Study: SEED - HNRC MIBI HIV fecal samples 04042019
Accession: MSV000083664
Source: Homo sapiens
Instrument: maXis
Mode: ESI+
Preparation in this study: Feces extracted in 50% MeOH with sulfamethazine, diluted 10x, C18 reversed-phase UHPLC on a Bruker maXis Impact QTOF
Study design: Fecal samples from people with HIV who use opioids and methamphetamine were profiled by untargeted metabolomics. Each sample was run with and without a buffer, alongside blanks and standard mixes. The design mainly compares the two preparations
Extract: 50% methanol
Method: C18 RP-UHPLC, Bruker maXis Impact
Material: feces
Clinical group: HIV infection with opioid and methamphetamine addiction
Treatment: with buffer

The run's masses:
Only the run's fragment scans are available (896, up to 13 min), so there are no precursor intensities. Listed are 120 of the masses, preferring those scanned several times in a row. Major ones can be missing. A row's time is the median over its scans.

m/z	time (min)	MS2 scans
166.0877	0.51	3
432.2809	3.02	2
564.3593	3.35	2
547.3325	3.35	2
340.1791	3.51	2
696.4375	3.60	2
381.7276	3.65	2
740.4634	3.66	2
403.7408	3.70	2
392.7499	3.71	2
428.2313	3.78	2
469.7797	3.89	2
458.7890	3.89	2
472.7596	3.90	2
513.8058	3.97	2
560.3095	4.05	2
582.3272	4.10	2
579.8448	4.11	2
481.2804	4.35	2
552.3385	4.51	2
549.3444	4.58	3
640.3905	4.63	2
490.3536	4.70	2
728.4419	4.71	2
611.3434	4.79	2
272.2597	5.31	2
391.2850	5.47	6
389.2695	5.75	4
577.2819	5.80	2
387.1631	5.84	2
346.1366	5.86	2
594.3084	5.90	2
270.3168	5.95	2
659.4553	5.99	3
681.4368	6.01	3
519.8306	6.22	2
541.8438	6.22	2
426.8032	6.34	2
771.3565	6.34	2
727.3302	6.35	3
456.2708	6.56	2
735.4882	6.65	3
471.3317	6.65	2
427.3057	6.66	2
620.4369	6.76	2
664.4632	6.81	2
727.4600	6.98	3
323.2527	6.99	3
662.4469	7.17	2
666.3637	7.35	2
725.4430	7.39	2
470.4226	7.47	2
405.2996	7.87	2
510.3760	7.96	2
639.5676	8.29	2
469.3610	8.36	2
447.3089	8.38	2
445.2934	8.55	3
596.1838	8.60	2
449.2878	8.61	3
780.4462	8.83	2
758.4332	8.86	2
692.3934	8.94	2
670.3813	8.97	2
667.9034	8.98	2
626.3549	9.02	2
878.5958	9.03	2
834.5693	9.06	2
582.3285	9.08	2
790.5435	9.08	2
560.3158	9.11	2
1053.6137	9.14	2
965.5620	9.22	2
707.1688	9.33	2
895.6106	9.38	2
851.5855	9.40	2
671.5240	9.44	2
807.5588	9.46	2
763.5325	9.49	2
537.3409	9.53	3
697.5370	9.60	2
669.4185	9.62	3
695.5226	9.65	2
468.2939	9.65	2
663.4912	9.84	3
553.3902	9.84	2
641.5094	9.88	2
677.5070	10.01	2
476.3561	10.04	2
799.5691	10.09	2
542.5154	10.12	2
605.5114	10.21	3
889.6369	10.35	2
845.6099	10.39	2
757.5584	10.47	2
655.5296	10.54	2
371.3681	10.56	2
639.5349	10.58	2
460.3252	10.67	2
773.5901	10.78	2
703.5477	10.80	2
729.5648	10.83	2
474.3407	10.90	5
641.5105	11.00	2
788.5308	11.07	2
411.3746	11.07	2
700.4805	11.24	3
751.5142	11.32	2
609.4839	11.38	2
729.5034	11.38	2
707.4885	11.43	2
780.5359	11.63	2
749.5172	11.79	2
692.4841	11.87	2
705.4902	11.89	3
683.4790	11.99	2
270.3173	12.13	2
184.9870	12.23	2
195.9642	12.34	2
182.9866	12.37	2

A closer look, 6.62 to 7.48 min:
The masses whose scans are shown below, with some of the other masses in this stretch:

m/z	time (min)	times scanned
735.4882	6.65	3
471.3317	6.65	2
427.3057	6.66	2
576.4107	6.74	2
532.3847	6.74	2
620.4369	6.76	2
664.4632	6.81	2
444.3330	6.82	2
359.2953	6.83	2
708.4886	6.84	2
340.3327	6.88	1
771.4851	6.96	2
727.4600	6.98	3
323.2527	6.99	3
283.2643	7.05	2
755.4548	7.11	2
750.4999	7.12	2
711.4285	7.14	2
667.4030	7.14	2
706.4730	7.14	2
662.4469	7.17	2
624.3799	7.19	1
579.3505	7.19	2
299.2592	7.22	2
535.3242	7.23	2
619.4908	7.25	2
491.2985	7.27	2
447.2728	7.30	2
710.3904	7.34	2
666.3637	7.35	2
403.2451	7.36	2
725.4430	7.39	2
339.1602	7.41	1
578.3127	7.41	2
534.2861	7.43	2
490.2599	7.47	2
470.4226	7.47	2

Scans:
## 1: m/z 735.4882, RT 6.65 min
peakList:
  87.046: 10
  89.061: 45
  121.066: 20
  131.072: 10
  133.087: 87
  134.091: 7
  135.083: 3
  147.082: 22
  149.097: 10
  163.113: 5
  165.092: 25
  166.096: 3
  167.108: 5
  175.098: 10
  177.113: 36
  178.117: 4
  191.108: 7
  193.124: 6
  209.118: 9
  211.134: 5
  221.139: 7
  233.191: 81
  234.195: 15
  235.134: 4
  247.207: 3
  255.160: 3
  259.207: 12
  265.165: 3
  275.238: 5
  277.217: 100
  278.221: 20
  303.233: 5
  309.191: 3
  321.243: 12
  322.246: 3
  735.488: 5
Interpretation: [M+H]+ of C38H70O13; a weak lead is CCCCCCCCc1ccc(OCCOCCOCCOCCOCCOCCOCCOCCOCCOCCOCCOCCO)cc1 or something close to it.
Peak assignments:
- m/z 87.046 C4H7O2+
- m/z 89.061 C4H9O2+
- m/z 121.066 C8H9O+
- m/z 131.072 C6H11O3+
- m/z 133.087 C6H13O3+
- m/z 147.082 C10H11O+
- m/z 149.097 C10H13O+
- m/z 163.113 C11H15O+
- m/z 165.092 C10H13O2+
- m/z 167.108 C10H15O2+
- m/z 175.098 C8H15O4+
- m/z 177.113 C8H17O4+
- m/z 191.108 C12H15O2+
- m/z 193.124 C12H17O2+
- m/z 209.118 C12H17O3+
- m/z 211.134 C12H19O3+
- m/z 221.139 C10H21O5+
- m/z 233.191 C16H25O+
- m/z 259.207 C18H27O+
- m/z 275.238 C19H31O+
- m/z 277.217 C18H29O2+
- m/z 303.233 C20H31O2+
- m/z 321.243 C20H33O3+
- m/z 735.488 precursor

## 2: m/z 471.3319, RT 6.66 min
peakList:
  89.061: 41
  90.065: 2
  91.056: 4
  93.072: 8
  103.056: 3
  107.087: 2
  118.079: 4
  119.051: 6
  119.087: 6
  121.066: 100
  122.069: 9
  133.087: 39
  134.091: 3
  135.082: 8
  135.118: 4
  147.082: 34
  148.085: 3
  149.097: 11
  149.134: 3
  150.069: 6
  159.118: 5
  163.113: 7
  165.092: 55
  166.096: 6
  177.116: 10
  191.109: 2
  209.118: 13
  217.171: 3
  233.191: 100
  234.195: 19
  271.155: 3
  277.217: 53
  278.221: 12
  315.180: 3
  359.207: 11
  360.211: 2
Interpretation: Tentatively CC(C)(C)CC(C)(C)c1ccc(OCCOCCOCCOCCOCCOCCO)cc1 (C26H46O7, [M+H]+). Likely class: Benzene and substituted derivatives.
Peak assignments:
- m/z 91.056 C7H7+
- m/z 93.072 C7H9+
- m/z 119.051 C8H7O+
- m/z 119.087 C9H11+
- m/z 121.066 C8H9O+
- m/z 135.082 C9H11O+
- m/z 135.118 C10H15+
- m/z 147.082 C10H11O+
- m/z 149.097 C10H13O+
- m/z 159.118 C12H15+
- m/z 163.113 C11H15O+
- m/z 165.092 C10H13O2+
- m/z 209.118 C12H17O3+
- m/z 233.191 C16H25O+
- m/z 277.217 C18H29O2+ (C8H18O5 lost)
Possible structures for C26H46O7 [M+H]+ (probability):
- CC(C)(C)CC(C)(C)c1ccc(OCCOCCOCCOCCOCCOCCO)cc1: 0.64
- not listed: 0.36

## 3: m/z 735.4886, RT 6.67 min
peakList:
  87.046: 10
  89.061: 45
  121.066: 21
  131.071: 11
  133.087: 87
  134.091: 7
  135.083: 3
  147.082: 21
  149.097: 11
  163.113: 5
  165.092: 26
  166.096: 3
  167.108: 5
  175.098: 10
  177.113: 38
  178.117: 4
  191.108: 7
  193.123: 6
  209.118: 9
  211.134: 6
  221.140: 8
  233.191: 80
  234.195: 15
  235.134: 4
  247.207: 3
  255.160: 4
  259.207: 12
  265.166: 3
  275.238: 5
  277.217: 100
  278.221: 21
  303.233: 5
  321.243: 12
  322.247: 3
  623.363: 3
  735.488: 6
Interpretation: [M+H]+ of C38H70O13; a weak lead is CCCCCCCCc1ccc(OCCOCCOCCOCCOCCOCCOCCOCCOCCOCCOCCOCCO)cc1 or something close to it.
Peak assignments:
- m/z 87.046 C4H7O2+
- m/z 89.061 C4H9O2+
- m/z 121.066 C8H9O+
- m/z 131.071 C6H11O3+
- m/z 133.087 C6H13O3+
- m/z 147.082 C10H11O+
- m/z 149.097 C10H13O+
- m/z 163.113 C11H15O+
- m/z 165.092 C10H13O2+
- m/z 167.108 C10H15O2+
- m/z 175.098 C8H15O4+
- m/z 177.113 C8H17O4+
- m/z 191.108 C12H15O2+
- m/z 193.123 C12H17O2+
- m/z 209.118 C12H17O3+
- m/z 211.134 C12H19O3+
- m/z 221.140 C10H21O5+
- m/z 233.191 C16H25O+
- m/z 259.207 C18H27O+
- m/z 275.238 C19H31O+
- m/z 277.217 C18H29O2+
- m/z 303.233 C20H31O2+
- m/z 321.243 C20H33O3+
- m/z 735.488 precursor

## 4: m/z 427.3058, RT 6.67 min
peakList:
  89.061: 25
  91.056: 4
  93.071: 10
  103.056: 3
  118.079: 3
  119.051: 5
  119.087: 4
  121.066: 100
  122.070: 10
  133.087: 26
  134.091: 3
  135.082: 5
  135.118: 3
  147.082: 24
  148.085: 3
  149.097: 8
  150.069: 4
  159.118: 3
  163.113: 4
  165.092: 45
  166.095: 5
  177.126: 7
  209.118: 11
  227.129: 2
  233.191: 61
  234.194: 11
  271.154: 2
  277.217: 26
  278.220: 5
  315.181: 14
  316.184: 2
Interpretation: [M+H]+ of C24H42O6, probably CC(C)(C)CC(C)(C)c1ccc(OCCOCCOCCOCCOCCO)cc1.
Peak assignments:
- m/z 93.071 C7H9+
- m/z 119.051 C8H7O+
- m/z 119.087 C9H11+
- m/z 121.066 C8H9O+
- m/z 135.082 C9H11O+
- m/z 147.082 C10H11O+
- m/z 149.097 C10H13O+
- m/z 165.092 C10H13O2+
- m/z 209.118 C12H17O3+
- m/z 233.191 C16H25O+ (C8H18O5 lost)
- m/z 277.217 C18H29O2+ (C6H14O4 lost)
- m/z 315.181 C16H27O6+ (C8H16 lost)
Possible structures for C24H42O6 [M+H]+ (probability):
- CC(C)(C)CC(C)(C)c1ccc(OCCOCCOCCOCCOCCO)cc1: 0.72
- CCCCCC(C)(C)c1ccc(OCCOCCOCCOCCOCCO)cc1: 0.03
- not listed: 0.25

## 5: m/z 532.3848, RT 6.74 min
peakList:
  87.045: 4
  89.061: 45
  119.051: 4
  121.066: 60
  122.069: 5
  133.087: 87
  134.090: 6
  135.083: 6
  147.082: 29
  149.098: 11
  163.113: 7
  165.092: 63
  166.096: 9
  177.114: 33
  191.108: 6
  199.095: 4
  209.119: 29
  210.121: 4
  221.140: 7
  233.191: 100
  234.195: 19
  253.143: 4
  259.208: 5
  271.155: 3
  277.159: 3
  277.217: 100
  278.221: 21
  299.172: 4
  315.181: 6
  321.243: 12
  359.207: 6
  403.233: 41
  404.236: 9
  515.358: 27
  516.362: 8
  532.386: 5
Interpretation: [M+NH4]+ of C28H50O8, probably CC(C)(C)CC(C)(C)c1ccc(OCCOCCOCCOCCOCCOCCOCCO)cc1. Likely class: Benzene and substituted derivatives.
Peak assignments:
- m/z 121.066 C8H9O+
- m/z 135.083 C9H11O+
- m/z 147.082 C10H11O+
- m/z 149.098 C10H13O+
- m/z 163.113 C11H15O+
- m/z 165.092 C10H13O2+
- m/z 191.108 C12H15O2+
- m/z 209.119 C12H17O3+
- m/z 233.191 C16H25O+
- m/z 259.208 C18H27O+
- m/z 277.217 C18H29O2+
- m/z 315.181 C16H27O6+
- m/z 532.386 precursor
Possible structures for C28H50O8 [M+NH4]+ (probability):
- CC(C)(C)CC(C)(C)c1ccc(OCCOCCOCCOCCOCCOCCOCCO)cc1: 0.76
- not listed: 0.24

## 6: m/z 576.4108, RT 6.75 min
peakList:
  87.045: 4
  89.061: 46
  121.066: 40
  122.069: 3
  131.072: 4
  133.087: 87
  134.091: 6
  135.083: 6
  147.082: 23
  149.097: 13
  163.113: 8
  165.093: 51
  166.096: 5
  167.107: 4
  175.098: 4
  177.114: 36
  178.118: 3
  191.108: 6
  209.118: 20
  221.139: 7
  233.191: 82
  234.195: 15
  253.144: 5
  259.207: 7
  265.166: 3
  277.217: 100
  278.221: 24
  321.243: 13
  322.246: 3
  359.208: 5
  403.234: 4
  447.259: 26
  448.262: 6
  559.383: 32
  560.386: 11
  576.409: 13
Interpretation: Tentatively Anapoe-X-114, CC(C)(C)CC(C)(C)c1ccc(OCCOCCOCCOCCOCCOCCOCCOCCO)cc1 (C30H54O9, [M+NH4]+). Likely class: Benzene and substituted derivatives.
Peak assignments:
- m/z 87.045 C4H7O2+
- m/z 89.061 C4H9O2+
- m/z 121.066 C8H9O+
- m/z 131.072 C6H11O3+
- m/z 133.087 C6H13O3+
- m/z 135.083 C9H11O+
- m/z 147.082 C10H11O+
- m/z 149.097 C10H13O+
- m/z 163.113 C11H15O+
- m/z 165.093 C10H13O2+
- m/z 177.114 C8H17O4+
- m/z 191.108 C12H15O2+
- m/z 209.118 C12H17O3+
- m/z 221.139 C10H21O5+
- m/z 233.191 C16H25O+
- m/z 253.144 C14H21O4+
- m/z 259.207 C18H27O+
- m/z 277.217 C18H29O2+
- m/z 359.208 C18H31O7+
- m/z 576.409 precursor
Possible structures for C30H54O9 [M+NH4]+ (probability):
- Anapoe-X-114, CC(C)(C)CC(C)(C)c1ccc(OCCOCCOCCOCCOCCOCCOCCOCCO)cc1: 0.59
- not listed: 0.41

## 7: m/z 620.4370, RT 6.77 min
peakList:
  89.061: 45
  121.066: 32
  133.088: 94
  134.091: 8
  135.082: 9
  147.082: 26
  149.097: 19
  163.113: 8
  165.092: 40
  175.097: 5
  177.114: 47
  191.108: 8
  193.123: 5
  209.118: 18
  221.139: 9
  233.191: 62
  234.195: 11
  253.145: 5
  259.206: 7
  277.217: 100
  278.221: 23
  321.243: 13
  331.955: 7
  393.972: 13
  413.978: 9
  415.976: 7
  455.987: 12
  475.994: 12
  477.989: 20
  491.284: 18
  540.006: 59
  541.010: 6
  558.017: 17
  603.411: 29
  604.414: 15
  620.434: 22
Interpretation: [M+NH4]+ of C32H58O10; a weak lead is CCCCCCCCc1ccc(OCCOCCOCCOCCOCCOCCOCCOCCOCCO)cc1 or something close to it. Likely class: Benzene and substituted derivatives.
Peak assignments:
- m/z 89.061 C4H9O2+
- m/z 121.066 C8H9O+
- m/z 133.088 C6H13O3+
- m/z 135.082 C9H11O+
- m/z 147.082 C10H11O+
- m/z 149.097 C10H13O+
- m/z 163.113 C11H15O+
- m/z 165.092 C10H13O2+
- m/z 175.097 C8H15O4+
- m/z 177.114 C8H17O4+
- m/z 191.108 C12H15O2+
- m/z 193.123 C12H17O2+
- m/z 209.118 C12H17O3+
- m/z 221.139 C10H21O5+
- m/z 233.191 C16H25O+
- m/z 253.145 C14H21O4+
- m/z 259.206 C18H27O+
- m/z 277.217 C18H29O2+
- m/z 604.414 C31H58NO10+ (CH4 lost)

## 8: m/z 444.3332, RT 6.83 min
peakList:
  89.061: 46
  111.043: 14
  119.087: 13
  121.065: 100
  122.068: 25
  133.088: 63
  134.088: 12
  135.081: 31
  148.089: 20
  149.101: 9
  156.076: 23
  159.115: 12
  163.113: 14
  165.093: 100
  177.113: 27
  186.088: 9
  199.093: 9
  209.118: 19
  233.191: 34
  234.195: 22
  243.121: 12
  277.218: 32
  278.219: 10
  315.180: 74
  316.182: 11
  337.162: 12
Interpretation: Tentatively CC(C)(C)CC(C)(C)c1ccc(OCCOCCOCCOCCOCCO)cc1 (C24H42O6, [M+NH4]+).
Peak assignments:
- m/z 119.087 C9H11+
- m/z 121.065 C8H9O+
- m/z 135.081 C9H11O+
- m/z 148.089 C10H12O+•
- m/z 163.113 C11H15O+
- m/z 165.093 C10H13O2+
- m/z 209.118 C12H17O3+
- m/z 233.191 C16H25O+
Possible structures for C24H42O6 [M+NH4]+ (probability):
- CC(C)(C)CC(C)(C)c1ccc(OCCOCCOCCOCCOCCO)cc1: 0.64
- CCCCCC(C)(C)c1ccc(OCCOCCOCCOCCOCCO)cc1: 0.04
- not listed: 0.32

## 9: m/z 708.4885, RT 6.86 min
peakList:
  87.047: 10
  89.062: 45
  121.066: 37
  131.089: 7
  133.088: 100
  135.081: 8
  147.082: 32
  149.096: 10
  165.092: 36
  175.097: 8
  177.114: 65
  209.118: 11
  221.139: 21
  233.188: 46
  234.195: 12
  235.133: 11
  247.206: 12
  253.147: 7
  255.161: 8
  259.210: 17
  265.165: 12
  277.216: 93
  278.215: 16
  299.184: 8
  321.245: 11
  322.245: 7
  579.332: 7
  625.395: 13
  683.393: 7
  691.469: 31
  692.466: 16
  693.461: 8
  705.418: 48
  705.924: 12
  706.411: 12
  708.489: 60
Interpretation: Precursor loses NH3 to 691.469. By mass alone: 133.088 C6H13O3+. Often a marker: 133.088 (polyethylene glycol unit); isomers are possible. No confident formula. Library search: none.

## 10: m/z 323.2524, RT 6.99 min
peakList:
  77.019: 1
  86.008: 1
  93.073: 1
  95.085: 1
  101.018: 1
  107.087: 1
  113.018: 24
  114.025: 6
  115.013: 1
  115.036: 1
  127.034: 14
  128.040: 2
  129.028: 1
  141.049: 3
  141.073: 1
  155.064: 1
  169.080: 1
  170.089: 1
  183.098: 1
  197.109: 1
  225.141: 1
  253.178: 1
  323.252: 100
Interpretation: By mass alone: 107.087 C8H11+. Tentative formulas, best first: C19H35N2S+, score 0.23. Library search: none.

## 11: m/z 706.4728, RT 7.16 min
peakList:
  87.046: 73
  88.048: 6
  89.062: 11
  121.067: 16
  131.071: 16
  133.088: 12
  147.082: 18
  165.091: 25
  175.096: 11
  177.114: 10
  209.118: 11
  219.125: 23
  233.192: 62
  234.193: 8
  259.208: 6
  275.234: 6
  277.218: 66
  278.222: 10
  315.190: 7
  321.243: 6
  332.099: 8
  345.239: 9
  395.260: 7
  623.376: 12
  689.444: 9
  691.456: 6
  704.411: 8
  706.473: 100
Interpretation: By mass alone: 133.088 C6H13O3+, 121.067 C8H9O+, 87.046 C4H7O2+. Often a marker: 133.088 (polyethylene glycol unit); isomers are possible. No confident formula. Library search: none.

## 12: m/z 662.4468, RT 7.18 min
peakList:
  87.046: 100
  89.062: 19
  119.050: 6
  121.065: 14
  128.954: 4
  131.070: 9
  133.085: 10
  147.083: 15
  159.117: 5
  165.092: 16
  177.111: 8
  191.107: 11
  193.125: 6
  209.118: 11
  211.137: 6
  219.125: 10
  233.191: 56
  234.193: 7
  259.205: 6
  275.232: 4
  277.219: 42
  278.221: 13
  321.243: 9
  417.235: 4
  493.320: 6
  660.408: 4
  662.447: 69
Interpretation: By mass alone: 89.062 C4H9O2+, 87.046 C4H7O2+. Often a marker: 89.062 (polyethylene glycol unit); isomers are possible. No confident formula. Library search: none.

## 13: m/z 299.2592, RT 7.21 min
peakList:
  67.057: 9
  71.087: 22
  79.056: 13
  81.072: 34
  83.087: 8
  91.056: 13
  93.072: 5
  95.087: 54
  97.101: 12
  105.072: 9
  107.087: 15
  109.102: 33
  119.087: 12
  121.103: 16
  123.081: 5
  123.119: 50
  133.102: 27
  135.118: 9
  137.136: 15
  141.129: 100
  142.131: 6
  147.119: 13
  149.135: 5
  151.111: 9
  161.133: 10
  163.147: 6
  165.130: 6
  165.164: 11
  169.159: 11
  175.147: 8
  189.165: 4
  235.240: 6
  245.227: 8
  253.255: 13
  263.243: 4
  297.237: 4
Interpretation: Tentatively 10-Oxooctadecanoic acid, CCCCCCCCC(=O)CCCCCCCCC(=O)O (C18H34O3, [M+H]+). Likely class: Fatty Acyls.
Peak assignments:
- m/z 71.087 C5H11+
- m/z 79.056 C6H7+
- m/z 83.087 C6H11+
- m/z 91.056 C7H7+
- m/z 95.087 C7H11+
- m/z 107.087 C8H11+
- m/z 109.102 C8H13+ (C10H22O3 lost)
- m/z 119.087 C9H11+
- m/z 121.103 C9H13+
- m/z 123.081 C8H11O+
- m/z 133.102 C10H13+
- m/z 135.118 C10H15+
- m/z 141.129 C9H17O+ (C9H18O2 lost)
- m/z 147.119 C11H15+
- m/z 149.135 C11H17+
- m/z 161.133 C12H17+
- m/z 165.164 C12H21+ (C6H14O3 lost)
- m/z 253.255 C17H33O+ (CH2O2 lost)
Possible structures for C18H34O3 [M+H]+ (probability):
- 10-Oxooctadecanoic acid, CCCCCCCCC(=O)CCCCCCCCC(=O)O: 0.65
- not listed: 0.35

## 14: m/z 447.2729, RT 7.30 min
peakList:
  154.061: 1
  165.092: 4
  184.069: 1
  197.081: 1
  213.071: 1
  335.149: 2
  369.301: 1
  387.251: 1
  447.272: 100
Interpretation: Likely formula C24H40O6 ([M+Na]+, ion C24H40NaO6+).
Peak assignments:
- m/z 165.092 C10H13O2+
- m/z 197.081 C8H14NaO4+
- m/z 335.149 C16H24NaO6+ (C8H16 lost)
- m/z 447.272 precursor
Possible structures for C24H40O6 [M+Na]+ (probability):
- CC(=O)OCCOCCOCCOCCOc1ccc(C(C)(C)CC(C)(C)C)cc1 (in silico): 0.16
- not listed: 0.84

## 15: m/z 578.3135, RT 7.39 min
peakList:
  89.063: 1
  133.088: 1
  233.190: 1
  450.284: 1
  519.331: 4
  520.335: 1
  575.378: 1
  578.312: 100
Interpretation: Best ion formula, uncertain: C29H49NNaO7S+. Another ion of the same compound would help confirm this.
Peak assignments:
- m/z 233.190 C14H26NaO+
- m/z 519.331 C28H48NaO7+ (CHNS lost)
- m/z 578.312 precursor

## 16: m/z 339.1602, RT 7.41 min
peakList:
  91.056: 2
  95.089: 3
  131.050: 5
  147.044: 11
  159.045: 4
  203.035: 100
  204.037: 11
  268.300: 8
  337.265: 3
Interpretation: [M+H]+ of C21H22O4, probably Bergamottin, CC(C)=CCCC(C)=CCOc1c2ccoc2cc2oc(=O)ccc12.
Peak assignments:
- m/z 131.050 C9H7O+
- m/z 147.044 C9H7O2+ (C12H16O2 lost)
- m/z 203.035 C11H7O4+ (C10H16 lost)
Possible structures for C21H22O4 [M+H]+ (probability):
- Bergamottin, CC(C)=CCCC(C)=CCOc1c2ccoc2cc2oc(=O)ccc12: 0.72
- not listed: 0.28

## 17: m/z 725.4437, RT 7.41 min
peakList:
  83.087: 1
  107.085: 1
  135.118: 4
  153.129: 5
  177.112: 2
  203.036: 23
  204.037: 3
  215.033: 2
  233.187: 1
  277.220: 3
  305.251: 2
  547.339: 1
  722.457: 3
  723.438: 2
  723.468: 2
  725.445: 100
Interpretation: By mass alone: 153.129 C10H17O+, 135.118 C10H15+, 83.087 C6H11+. No confident formula. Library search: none.

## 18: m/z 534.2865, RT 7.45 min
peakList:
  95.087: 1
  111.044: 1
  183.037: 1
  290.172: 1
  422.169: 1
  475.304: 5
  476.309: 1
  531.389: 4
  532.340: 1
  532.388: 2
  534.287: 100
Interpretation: Best ion formula, uncertain: C27H45NNaO6S+. This scan alone may not settle the call.

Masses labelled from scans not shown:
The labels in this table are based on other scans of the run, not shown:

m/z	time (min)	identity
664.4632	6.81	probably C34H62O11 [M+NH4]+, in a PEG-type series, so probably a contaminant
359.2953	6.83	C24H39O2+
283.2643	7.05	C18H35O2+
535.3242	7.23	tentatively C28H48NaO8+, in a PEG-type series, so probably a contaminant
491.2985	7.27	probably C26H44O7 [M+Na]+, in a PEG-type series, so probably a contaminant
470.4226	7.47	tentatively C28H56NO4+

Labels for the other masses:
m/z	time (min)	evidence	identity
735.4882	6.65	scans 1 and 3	tentatively CCCCCCCCc1ccc(OCCOCCOCCOCCOCCOCCOCCOCCOCCOCCOCCOCCO)cc1 or an isomer, C38H70O13 [M+H]+, usually a lab contaminant
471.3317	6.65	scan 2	tentatively CC(C)(C)CC(C)(C)c1ccc(OCCOCCOCCOCCOCCOCCO)cc1, C26H46O7 [M+H]+, usually a lab contaminant
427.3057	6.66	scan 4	likely CC(C)(C)CC(C)(C)c1ccc(OCCOCCOCCOCCOCCO)cc1, C24H42O6 [M+H]+, usually a lab contaminant
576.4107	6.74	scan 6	tentatively Anapoe-X-114, C30H54O9 [M+NH4]+, usually a lab contaminant
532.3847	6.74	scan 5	likely CC(C)(C)CC(C)(C)c1ccc(OCCOCCOCCOCCOCCOCCOCCO)cc1, C28H50O8 [M+NH4]+, usually a lab contaminant
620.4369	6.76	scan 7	tentatively CCCCCCCCc1ccc(OCCOCCOCCOCCOCCOCCOCCOCCOCCO)cc1 or an isomer, C32H58O10 [M+NH4]+, usually a lab contaminant
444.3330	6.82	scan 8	tentatively CC(C)(C)CC(C)(C)c1ccc(OCCOCCOCCOCCOCCO)cc1, C24H42O6 [M+NH4]+, usually a lab contaminant
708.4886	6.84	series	likely a PEG-type polymer or detergent, one of a series 44.026 Da apart in neutral mass
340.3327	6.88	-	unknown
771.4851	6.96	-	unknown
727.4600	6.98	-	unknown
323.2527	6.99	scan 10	unknown
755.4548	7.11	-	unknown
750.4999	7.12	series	likely a PEG-type polymer or detergent, one of a series 44.026 Da apart in neutral mass
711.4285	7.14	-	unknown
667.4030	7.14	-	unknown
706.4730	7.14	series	likely a PEG-type polymer or detergent, one of a series 44.026 Da apart in neutral mass
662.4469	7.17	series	likely a PEG-type polymer or detergent, one of a series 44.026 Da apart in neutral mass
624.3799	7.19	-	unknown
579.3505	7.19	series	likely a PEG-type polymer or detergent, one of a series 44.026 Da apart in neutral mass
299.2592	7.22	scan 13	tentatively 10-Oxooctadecanoic acid, C18H34O3 [M+H]+
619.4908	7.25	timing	probably [2M+Na]+ of the molecule that gives 299.2592 (tentatively 10-Oxooctadecanoic acid)
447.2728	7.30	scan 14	probably C24H40O6 [M+Na]+, in a PEG-type series, so probably a contaminant
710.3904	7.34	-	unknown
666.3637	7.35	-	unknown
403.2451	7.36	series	likely a PEG-type polymer or detergent, one of a series 44.026 Da apart in neutral mass
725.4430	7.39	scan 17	unknown
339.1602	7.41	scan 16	likely Bergamottin, C21H22O4 [M+H]+
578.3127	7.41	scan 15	tentatively C29H49NNaO7S+
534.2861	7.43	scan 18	tentatively C27H45NNaO6S+
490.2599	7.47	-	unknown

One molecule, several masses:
- At 7.22 min, 2 masses probably come from one molecule, tentatively 10-Oxooctadecanoic acid (C18H34O3): 299.2592 [M+H]+ and 619.4908 [2M+Na]+.